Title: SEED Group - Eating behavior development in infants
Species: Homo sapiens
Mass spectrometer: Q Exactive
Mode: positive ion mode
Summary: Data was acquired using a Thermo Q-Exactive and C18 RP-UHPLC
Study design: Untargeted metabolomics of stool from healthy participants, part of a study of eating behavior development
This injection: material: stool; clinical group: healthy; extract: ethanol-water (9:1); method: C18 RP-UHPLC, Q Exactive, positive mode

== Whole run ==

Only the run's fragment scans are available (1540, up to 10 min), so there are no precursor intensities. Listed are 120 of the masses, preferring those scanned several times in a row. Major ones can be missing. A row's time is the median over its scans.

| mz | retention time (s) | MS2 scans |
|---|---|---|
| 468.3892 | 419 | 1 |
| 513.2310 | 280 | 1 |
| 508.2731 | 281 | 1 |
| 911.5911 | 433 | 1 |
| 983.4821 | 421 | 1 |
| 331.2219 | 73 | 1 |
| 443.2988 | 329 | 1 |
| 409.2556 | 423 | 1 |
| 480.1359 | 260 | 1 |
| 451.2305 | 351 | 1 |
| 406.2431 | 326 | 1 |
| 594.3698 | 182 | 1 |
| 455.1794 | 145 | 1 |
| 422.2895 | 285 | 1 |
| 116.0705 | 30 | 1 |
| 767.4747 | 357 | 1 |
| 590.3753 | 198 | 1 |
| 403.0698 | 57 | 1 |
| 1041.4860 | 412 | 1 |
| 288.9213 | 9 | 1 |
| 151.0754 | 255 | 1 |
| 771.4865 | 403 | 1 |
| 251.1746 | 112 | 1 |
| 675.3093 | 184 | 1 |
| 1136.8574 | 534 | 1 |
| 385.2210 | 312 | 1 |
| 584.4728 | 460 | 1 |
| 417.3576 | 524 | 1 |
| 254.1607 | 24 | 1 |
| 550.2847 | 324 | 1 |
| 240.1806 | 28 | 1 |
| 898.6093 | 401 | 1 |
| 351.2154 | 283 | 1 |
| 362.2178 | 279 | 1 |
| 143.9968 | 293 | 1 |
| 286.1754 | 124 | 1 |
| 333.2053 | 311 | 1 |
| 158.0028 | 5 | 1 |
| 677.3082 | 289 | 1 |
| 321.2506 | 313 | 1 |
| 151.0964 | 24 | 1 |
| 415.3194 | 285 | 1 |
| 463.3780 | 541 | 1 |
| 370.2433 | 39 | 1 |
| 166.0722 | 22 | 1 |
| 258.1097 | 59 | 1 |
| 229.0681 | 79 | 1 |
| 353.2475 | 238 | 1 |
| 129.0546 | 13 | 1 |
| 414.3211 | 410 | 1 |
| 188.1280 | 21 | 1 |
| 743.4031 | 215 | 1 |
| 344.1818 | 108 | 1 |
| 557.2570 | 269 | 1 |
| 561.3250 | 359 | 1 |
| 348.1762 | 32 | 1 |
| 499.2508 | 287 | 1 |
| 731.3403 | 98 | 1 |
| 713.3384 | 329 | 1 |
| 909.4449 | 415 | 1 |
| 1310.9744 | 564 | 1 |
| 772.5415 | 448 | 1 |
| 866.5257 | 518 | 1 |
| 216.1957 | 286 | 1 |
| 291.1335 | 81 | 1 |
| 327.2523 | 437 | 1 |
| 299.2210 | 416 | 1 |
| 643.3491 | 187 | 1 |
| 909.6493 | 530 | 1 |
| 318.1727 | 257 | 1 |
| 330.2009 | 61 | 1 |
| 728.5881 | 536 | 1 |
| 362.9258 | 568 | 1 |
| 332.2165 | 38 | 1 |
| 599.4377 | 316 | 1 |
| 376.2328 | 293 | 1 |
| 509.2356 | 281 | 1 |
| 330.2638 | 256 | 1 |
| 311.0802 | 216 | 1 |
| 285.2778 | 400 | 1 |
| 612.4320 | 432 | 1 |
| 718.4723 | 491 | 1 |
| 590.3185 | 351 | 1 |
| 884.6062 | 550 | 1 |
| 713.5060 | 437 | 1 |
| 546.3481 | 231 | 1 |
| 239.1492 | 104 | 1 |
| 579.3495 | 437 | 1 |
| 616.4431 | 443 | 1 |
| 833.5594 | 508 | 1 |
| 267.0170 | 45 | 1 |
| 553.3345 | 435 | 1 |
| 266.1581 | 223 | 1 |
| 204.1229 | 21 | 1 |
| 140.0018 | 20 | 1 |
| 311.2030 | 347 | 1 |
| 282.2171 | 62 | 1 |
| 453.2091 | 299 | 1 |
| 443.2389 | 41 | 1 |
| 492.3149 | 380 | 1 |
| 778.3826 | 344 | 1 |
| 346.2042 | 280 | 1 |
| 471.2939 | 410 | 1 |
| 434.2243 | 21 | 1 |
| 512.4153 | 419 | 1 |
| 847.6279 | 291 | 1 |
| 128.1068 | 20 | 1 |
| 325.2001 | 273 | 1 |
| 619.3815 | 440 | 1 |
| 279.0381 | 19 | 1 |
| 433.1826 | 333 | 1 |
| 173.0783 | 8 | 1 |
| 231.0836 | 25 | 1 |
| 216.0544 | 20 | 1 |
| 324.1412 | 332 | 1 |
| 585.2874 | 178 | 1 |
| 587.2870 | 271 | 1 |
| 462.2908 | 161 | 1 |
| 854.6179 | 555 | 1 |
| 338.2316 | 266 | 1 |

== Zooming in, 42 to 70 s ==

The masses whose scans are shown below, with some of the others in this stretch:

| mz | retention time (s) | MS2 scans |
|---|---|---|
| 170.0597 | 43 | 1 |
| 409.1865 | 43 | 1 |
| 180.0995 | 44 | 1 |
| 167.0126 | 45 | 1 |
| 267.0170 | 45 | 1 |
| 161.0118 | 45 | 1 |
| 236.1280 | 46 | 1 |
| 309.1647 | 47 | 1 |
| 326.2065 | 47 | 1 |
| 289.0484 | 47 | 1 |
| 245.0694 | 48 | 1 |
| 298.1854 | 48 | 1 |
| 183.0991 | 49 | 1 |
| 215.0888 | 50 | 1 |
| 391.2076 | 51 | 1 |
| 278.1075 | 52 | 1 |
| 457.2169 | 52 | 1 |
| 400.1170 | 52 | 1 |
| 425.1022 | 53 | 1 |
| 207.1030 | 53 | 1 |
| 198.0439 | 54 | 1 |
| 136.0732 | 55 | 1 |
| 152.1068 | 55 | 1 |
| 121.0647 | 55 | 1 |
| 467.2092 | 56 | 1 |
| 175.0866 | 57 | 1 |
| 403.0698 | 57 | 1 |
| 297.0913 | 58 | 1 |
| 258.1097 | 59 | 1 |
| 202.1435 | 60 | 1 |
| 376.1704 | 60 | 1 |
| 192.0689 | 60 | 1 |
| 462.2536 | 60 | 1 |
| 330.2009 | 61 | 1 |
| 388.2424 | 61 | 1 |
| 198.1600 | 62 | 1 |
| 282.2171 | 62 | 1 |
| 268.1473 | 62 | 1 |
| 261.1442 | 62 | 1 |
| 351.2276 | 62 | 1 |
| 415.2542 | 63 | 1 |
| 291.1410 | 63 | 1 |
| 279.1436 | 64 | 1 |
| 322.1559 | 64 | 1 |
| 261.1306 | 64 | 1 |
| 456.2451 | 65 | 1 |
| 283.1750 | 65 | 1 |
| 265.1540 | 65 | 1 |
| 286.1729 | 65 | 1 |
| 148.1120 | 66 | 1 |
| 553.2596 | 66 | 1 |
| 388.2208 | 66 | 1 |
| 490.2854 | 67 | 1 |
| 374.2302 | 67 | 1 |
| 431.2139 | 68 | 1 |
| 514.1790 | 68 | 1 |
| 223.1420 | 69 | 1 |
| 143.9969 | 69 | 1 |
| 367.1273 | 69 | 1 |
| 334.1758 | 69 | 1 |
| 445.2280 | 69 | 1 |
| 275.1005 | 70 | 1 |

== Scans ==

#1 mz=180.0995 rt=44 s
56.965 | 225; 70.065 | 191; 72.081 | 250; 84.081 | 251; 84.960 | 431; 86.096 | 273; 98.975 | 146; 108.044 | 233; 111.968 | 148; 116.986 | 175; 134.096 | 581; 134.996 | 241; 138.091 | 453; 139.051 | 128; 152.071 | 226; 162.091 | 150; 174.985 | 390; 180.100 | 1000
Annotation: Composition C8H15NNaO2+; not identified further. Another ion of the same compound would help confirm this.

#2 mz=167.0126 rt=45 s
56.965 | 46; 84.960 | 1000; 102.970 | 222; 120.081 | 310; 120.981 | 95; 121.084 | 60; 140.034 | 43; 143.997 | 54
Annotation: Reads as calcium adduct ion (CaC5H7N2O2+).

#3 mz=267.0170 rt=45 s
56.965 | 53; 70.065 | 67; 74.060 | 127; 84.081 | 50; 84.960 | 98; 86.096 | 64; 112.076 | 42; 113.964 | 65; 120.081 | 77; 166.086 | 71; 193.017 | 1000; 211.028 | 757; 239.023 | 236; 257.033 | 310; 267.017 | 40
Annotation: Reads as metal adduct ion.

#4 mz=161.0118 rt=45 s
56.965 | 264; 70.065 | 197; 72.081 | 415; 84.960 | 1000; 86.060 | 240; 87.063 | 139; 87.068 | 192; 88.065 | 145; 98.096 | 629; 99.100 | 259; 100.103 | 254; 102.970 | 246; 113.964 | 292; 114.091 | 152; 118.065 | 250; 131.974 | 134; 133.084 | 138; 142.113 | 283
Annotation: Reads as calcium adduct ion (CaC4H9O4+). This scan alone may not settle the call.

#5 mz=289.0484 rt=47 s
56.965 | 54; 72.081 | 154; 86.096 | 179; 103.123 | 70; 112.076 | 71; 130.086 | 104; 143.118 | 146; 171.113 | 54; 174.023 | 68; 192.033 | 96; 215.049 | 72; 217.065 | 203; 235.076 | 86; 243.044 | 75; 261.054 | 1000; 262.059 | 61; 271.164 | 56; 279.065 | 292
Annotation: Mass differences fit CO to 261.054. Candidate ion formulas, none certain: C10H13N2O6S+, score 0.53. The first would be C10H12N2O6S as [M+H]+. Assuming C10H13N2O6S+: peaks explained: 261.054 C9H13N2O5S+, 243.044 C9H11N2O4S+, 217.065 C8H13N2O3S+, 215.049 C8H11N2O3S+, 192.033 C6H10NO4S+, 174.023 C6H8NO3S+, 112.076 C6H10NO+, 72.081 C4H10N+.

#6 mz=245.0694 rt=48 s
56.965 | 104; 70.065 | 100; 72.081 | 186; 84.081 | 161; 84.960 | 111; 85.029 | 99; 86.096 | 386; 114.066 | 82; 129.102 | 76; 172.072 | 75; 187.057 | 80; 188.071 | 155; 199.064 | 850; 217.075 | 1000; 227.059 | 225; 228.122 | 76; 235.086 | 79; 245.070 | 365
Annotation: Reads as metal adduct ion. This scan alone may not settle the call.

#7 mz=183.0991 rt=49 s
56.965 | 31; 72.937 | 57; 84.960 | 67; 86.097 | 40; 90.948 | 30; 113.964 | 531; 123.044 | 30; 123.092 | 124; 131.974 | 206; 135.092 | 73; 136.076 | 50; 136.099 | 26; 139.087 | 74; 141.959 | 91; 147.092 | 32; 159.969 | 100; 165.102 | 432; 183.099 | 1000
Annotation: Reads as inorganic or metal-containing ion. This scan alone may not settle the call.

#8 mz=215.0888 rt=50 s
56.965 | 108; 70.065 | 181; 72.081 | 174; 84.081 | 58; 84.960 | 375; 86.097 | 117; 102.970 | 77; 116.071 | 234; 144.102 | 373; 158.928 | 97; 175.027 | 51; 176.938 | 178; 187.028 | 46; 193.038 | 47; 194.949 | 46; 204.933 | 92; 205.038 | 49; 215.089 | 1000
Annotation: Reads as inorganic or metal-containing ion. This scan alone may not settle the call.

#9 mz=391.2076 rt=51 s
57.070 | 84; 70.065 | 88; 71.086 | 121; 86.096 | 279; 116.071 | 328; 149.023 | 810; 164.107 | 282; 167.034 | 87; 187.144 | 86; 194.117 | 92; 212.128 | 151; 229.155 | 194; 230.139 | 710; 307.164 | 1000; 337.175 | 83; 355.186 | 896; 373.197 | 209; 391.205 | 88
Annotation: C17H31N2O8+; most likely C17H30N2O8 as [M+H]+. No structure assigned. This scan alone may not settle the call.
Chance of each structure for C17H30N2O8 [M+H]+:
- 11% CC(C)CC(NCC(=O)C(O)C(O)C(O)CO)C(=O)N1CCCC1C(=O)O (in silico)
- 89% something else
Peak assignments:
- 57.070 C4H9+
- 70.065 C4H8N+
- 71.086 C5H11+
- 86.096 C5H12N+
- 116.071 C5H10NO2+
- 149.023 C8H5O3+
- 164.107 C10H14NO+
- 167.034 C8H7O4+
- 187.144 C9H19N2O2+
- 194.117 C11H16NO2+
- 212.128 C11H18NO3+
- 229.155 C11H21N2O3+
- 230.139 C11H20NO4+
- 307.164 C16H23N2O4+
- 337.175 C17H25N2O5+
- 355.186 C17H27N2O6+
- 373.197 C17H29N2O7+
- 391.205 C17H31N2O8+ precursor

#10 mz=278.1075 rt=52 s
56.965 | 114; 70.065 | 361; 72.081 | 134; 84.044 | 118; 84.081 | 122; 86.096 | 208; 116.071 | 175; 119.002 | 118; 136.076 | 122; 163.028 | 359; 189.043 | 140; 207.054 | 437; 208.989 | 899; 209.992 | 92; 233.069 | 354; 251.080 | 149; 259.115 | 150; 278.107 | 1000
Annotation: Low-mass fragments fit 136.076 C8H10NO+, 116.071 C5H10NO2+, 86.096 C5H12N+, 84.081 C5H10N+, 84.044 C4H6NO+, 72.081 C4H10N+, 70.065 C4H8N+. Commonly read as 86.096 (leucine or isoleucine immonium), 70.065 (proline immonium), though other structures fit.

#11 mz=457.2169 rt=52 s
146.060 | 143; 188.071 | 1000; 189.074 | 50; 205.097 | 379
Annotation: Ion formula probably C21H33N2O9+. This scan alone may not settle the call.
Peak assignments:
- 146.060 C9H8NO+
- 188.071 C11H10NO2+
- 205.097 C11H13N2O2+

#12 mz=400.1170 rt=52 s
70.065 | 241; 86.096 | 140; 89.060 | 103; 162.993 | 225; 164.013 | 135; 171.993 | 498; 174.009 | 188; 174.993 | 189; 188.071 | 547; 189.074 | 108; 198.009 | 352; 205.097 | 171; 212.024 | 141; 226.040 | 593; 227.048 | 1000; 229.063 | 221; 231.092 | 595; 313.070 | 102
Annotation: Low-mass fragments fit 89.060 C4H9O2+, 86.096 C5H12N+, 70.065 C4H8N+. Commonly read as 70.065 (proline immonium), though other structures fit. Candidate ion formulas, none certain: C16H22N3O7S+, score 0.41.

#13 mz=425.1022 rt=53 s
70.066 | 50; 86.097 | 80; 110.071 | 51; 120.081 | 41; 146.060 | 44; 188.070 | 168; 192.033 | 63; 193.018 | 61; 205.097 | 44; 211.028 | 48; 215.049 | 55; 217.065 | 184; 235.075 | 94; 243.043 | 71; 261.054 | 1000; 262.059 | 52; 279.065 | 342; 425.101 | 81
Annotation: Low-mass fragments fit 86.097 C5H12N+, 70.066 C4H8N+. Candidate ion formulas, none certain: C18H21N2O8S+, score 0.28.

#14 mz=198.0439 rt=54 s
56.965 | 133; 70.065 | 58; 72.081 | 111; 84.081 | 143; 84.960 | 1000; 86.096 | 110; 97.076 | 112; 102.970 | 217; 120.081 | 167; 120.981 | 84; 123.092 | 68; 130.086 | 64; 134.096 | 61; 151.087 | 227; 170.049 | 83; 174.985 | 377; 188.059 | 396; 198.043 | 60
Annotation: Reads as calcium adduct ion (CaC7H12NO3+).

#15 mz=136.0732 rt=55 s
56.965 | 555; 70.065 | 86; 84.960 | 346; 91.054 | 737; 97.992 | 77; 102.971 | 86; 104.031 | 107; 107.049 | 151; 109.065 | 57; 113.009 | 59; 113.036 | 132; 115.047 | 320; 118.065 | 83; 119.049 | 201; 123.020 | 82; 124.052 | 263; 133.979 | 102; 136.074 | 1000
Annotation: Composition C6H11NNaO+; not identified further. Another ion of the same compound would help confirm this. Much of the strong signal is not assigned to this ion.

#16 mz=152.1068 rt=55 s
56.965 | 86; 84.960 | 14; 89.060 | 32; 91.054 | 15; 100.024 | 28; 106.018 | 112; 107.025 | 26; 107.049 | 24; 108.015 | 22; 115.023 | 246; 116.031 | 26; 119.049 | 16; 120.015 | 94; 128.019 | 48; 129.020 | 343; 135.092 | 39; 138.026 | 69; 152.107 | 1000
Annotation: Composition C9H14NO+; not identified further. This scan alone may not settle the call.

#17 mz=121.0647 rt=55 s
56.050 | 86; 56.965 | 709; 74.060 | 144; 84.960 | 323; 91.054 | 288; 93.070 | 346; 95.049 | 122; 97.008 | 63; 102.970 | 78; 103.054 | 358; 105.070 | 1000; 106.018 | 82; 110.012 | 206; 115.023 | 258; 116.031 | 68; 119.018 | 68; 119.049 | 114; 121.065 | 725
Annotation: Composition C8H9O+; not identified further.

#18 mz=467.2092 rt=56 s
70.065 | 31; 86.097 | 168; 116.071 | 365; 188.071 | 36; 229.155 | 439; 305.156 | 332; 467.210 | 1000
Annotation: Mass differences fit C6H10O5 to 305.156. Low-mass fragments fit 116.071 C5H10NO2+, 86.097 C5H12N+, 70.065 C4H8N+. Commonly read as 86.097 (leucine or isoleucine immonium), though other structures fit.

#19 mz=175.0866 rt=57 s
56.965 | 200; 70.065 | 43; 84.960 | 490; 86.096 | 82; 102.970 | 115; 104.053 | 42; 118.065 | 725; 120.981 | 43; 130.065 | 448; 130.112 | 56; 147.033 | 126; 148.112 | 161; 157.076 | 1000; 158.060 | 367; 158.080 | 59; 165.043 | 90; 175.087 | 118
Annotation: [M+H]+ of C10H10N2O; best candidate, uncertain: 2-amino-1-(1H-indol-3-yl)ethanone, NCC(=O)c1c[nH]c2ccccc12. This scan alone may not settle the call.
Chance of each structure for C10H10N2O [M+H]+:
- 61% 2-amino-1-(1H-indol-3-yl)ethanone, NCC(=O)c1c[nH]c2ccccc12
- 39% something else
Peak assignments:
- 70.065 C4H8N+
- 118.065 C8H8N+
- 130.065 C9H8N+
- 157.076 C10H9N2+
- 158.060 C10H8NO+
- 175.087 C10H11N2O+ precursor

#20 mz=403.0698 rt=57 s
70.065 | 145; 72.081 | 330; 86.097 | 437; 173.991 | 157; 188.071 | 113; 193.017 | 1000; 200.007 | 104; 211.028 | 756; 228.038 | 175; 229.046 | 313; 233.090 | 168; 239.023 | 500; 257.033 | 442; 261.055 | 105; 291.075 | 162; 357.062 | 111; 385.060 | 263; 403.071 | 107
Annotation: Mass differences fit H2O to 385.060. Low-mass fragments fit 86.097 C5H12N+, 72.081 C4H10N+, 70.065 C4H8N+. Commonly read as 86.097 (leucine or isoleucine immonium), though other structures fit. Candidate ion formulas, none certain: C19H16ClN2O6+, score 0.09.

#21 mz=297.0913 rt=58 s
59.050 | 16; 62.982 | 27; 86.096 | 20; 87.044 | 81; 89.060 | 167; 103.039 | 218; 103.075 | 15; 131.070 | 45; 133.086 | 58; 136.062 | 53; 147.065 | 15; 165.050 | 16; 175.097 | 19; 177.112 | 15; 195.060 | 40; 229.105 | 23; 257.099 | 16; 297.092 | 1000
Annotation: Low-mass fragments fit 103.039 C4H7O3+, 89.060 C4H9O2+, 87.044 C4H7O2+, 86.096 C5H12N+, 59.050 C3H7O+. Commonly read as 89.060 (polyethylene glycol unit), though other structures fit.

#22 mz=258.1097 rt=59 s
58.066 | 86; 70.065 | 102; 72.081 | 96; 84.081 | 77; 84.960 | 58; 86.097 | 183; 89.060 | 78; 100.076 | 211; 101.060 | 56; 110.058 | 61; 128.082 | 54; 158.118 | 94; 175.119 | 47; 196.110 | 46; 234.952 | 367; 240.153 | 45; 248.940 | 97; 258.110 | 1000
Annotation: Ion formula probably C13H17NNaO3+. Another ion of the same compound would help confirm this.
Peak assignments:
- 58.066 C3H8N+
- 70.065 C4H8N+
- 72.081 C4H10N+
- 84.081 C5H10N+
- 86.097 C5H12N+
- 100.076 C5H10NO+
- 101.060 C5H9O2+
- 110.058 C4H9NNaO+
- 196.110 C12H15NNa+
- 258.110 C13H17NNaO3+ precursor

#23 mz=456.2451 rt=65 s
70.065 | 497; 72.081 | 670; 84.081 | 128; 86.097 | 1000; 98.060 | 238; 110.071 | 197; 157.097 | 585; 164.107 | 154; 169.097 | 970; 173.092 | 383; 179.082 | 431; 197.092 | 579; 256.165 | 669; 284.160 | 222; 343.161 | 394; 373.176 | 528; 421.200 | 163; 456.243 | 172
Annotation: Ion formula probably C20H34N5O7+.
Peak assignments:
- 70.065 C4H8N+
- 72.081 C4H10N+
- 84.081 C5H10N+
- 86.097 C5H12N+
- 98.060 C5H8NO+
- 110.071 C5H8N3+
- 157.097 C7H13N2O2+
- 164.107 C10H14NO+
- 169.097 C8H13N2O2+
- 173.092 C7H13N2O3+
- 179.082 C9H11N2O2+
- 197.092 C9H13N2O3+
- 256.165 C12H22N3O3+
- 284.160 C13H22N3O4+
- 343.161 C14H23N4O6+
- 456.243 C20H34N5O7+ precursor

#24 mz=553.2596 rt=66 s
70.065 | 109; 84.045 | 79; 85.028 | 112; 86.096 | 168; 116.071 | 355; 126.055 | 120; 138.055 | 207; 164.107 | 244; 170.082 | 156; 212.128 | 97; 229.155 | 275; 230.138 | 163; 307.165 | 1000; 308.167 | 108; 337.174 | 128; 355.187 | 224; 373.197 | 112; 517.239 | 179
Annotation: Mass differences fit 2 H2O to 517.239, C6H12O6 to 373.197, C12H20O10 to 229.155. Low-mass fragments fit 170.082 C8H12NO3+, 138.055 C7H8NO2+, 116.071 C5H10NO2+, 86.096 C5H12N+, 85.028 C4H5O2+, 84.045 C4H6NO+, 70.065 C4H8N+. Commonly read as 86.096 (leucine or isoleucine immonium), though other structures fit.

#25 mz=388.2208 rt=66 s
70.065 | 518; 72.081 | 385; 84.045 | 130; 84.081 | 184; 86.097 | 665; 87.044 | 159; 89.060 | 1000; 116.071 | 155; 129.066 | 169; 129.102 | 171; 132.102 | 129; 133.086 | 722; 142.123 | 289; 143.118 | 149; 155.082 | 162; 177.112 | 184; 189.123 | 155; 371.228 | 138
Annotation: Low-mass fragments fit 143.118 C7H15N2O+, 142.123 C8H16NO+, 129.102 C6H13N2O+, 129.066 C5H9N2O2+, 116.071 C5H10NO2+, 89.060 C4H9O2+, 87.044 C4H7O2+, 86.097 C5H12N+, 84.081 C5H10N+, 84.045 C4H6NO+, 72.081 C4H10N+, 70.065 C4H8N+. Commonly read as 89.060 (polyethylene glycol unit), 86.097 (leucine or isoleucine immonium), 84.081 (lysine or pipecolate immonium), though other structures fit.

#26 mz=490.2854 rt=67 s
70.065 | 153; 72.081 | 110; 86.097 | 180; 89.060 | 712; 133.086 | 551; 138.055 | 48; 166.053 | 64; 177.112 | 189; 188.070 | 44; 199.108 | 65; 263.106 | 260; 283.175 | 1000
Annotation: Low-mass fragments fit 89.060 C4H9O2+, 86.097 C5H12N+, 72.081 C4H10N+, 70.065 C4H8N+. Commonly read as 89.060 (polyethylene glycol unit), 86.097 (leucine or isoleucine immonium), 70.065 (proline immonium), though other structures fit.

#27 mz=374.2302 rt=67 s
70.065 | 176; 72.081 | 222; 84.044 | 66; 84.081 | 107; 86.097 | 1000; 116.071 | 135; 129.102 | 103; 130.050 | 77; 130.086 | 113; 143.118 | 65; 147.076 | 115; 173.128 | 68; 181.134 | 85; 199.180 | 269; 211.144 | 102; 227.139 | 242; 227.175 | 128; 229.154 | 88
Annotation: C17H32N3O6+; most likely C17H31N3O6 as [M+H]+. No structure assigned.
Chance of each structure for C17H31N3O6 [M+H]+:
- 11% Leu-Leu-Glu, CC(C)CC(N)C(=O)NC(CC(C)C)C(=O)NC(CCC(=O)O)C(=O)O
- 6% Ile-Leu-Glu, CCC(C)C(N)C(=O)NC(CC(C)C)C(=O)NC(CCC(=O)O)C(=O)O
- 4% Ile-Ile-Glu, CCC(C)C(N)C(=O)NC(C(=O)NC(CCC(=O)O)C(=O)O)C(C)CC
- 79% something else
Peak assignments:
- 70.065 C4H8N+
- 72.081 C4H10N+
- 84.044 C4H6NO+
- 84.081 C5H10N+
- 86.097 C5H12N+
- 116.071 C5H10NO2+
- 129.102 C6H13N2O+
- 130.050 C5H8NO3+
- 130.086 C6H12NO2+
- 143.118 C7H15N2O+
- 147.076 C5H11N2O3+
- 173.128 C8H17N2O2+
- 181.134 C10H17N2O+
- 199.180 C11H23N2O+
- 211.144 C11H19N2O2+
- 227.139 C11H19N2O3+
- 227.175 C12H23N2O2+
- 229.154 C11H21N2O3+

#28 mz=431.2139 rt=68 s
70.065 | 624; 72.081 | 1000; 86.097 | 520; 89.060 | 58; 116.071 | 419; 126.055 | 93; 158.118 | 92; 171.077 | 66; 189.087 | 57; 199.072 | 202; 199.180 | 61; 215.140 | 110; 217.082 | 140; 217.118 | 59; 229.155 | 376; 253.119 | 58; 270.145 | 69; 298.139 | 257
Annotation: C18H31N4O8+; most likely C18H30N4O8 as [M+H]+. No structure assigned.
Peak assignments:
- 70.065 C4H8N+
- 72.081 C4H10N+
- 86.097 C5H12N+
- 89.060 C4H9O2+
- 116.071 C5H10NO2+
- 126.055 C6H8NO2+
- 158.118 C8H16NO2+
- 171.077 C7H11N2O3+
- 189.087 C7H13N2O4+
- 199.072 C8H11N2O4+
- 199.180 C11H23N2O+
- 215.140 C10H19N2O3+
- 217.082 C8H13N2O5+
- 217.118 C9H17N2O4+
- 229.155 C11H21N2O3+
- 253.119 C12H17N2O4+
- 270.145 C12H20N3O4+
- 298.139 C13H20N3O5+

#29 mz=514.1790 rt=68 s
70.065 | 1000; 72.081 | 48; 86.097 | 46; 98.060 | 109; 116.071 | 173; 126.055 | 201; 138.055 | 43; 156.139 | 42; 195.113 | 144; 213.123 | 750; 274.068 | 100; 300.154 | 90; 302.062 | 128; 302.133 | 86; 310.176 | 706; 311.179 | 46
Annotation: C21H32N5O6S2+; most likely C21H31N5O6S2 as [M+H]+. No structure assigned.
Chance of each structure for C21H31N5O6S2 [M+H]+:
- 15% NC1CSSCC(C(=O)N2CCCC2C(=O)N2CCCC2C(=O)N2CCCC2C(=O)O)NC1=O (in silico)
- 85% something else
Peak assignments:
- 70.065 C4H8N+
- 72.081 C4H10N+
- 86.097 C5H12N+
- 98.060 C5H8NO+
- 116.071 C5H10NO2+
- 126.055 C6H8NO2+
- 138.055 C7H8NO2+
- 156.139 C9H18NO+
- 195.113 C10H15N2O2+
- 213.123 C10H17N2O3+
- 310.176 C15H24N3O4+

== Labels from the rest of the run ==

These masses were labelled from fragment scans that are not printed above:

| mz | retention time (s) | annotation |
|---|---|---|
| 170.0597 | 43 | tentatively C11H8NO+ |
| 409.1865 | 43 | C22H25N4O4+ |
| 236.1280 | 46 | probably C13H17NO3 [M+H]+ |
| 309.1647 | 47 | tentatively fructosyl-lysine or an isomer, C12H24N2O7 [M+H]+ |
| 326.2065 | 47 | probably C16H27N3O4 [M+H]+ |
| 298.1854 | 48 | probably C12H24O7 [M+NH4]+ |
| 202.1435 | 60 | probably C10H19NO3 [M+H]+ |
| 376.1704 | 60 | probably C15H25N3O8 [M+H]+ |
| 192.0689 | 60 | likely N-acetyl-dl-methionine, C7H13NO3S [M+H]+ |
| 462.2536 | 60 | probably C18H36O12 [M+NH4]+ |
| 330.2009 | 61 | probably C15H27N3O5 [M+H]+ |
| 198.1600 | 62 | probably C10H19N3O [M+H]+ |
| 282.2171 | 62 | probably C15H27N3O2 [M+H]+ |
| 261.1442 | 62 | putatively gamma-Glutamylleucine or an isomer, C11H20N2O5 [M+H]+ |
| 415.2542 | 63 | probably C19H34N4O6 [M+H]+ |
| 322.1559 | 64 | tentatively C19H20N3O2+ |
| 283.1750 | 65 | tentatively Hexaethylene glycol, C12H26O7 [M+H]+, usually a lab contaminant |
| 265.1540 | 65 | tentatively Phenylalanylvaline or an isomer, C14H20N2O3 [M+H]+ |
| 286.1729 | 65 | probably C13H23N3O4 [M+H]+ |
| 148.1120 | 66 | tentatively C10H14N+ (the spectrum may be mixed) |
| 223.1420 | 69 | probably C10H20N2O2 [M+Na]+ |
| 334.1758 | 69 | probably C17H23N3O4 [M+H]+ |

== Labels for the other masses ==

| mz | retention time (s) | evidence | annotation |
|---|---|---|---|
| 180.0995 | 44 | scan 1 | probably C8H15NNaO2+ |
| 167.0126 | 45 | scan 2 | probably a calcium adduct ion |
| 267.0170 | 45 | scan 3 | probably a metal adduct ion |
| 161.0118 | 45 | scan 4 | probably a calcium adduct ion |
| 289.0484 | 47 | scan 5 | not assigned |
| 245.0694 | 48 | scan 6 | probably a metal adduct ion |
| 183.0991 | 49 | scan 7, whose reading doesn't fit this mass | not assigned |
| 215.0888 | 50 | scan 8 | probably an inorganic or metal-containing ion |
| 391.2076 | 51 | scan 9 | probably C17H30N2O8 [M+H]+ |
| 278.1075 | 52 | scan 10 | not assigned |
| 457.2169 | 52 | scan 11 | tentatively C21H33N2O9+ |
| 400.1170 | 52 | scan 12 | not assigned |
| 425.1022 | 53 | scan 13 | not assigned |
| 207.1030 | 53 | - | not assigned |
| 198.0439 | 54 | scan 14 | probably a calcium adduct ion |
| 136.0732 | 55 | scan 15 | probably C6H11NNaO+ (the spectrum may be mixed) |
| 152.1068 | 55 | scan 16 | probably C9H14NO+ |
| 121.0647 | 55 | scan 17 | probably C8H9O+ |
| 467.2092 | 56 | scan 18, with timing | probably [M+Na]+ of the molecule that gives 462.2536 (C18H36O12) |
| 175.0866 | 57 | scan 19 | tentatively 2-amino-1-(1H-indol-3-yl)ethanone, C10H10N2O [M+H]+ |
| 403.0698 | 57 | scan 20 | not assigned |
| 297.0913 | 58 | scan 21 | not assigned |
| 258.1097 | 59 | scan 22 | tentatively C13H17NNaO3+ |
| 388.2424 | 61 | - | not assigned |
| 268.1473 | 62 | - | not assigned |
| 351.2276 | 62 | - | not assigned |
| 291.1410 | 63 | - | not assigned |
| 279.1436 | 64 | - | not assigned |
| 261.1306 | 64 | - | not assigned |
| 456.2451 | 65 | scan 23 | tentatively C20H34N5O7+ |
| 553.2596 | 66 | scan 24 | not assigned |
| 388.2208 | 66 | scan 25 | not assigned |
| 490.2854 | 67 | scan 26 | not assigned |
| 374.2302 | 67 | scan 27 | probably C17H31N3O6 [M+H]+ |
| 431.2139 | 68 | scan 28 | probably C18H30N4O8 [M+H]+ |
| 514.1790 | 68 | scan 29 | probably C21H31N5O6S2 [M+H]+ |
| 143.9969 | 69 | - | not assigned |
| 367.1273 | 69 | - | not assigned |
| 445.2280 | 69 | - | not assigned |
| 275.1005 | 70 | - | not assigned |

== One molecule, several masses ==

- At 60 s, 2 masses probably come from one molecule, C18H36O12: 462.2536 [M+NH4]+ and 467.2092 [M+Na]+.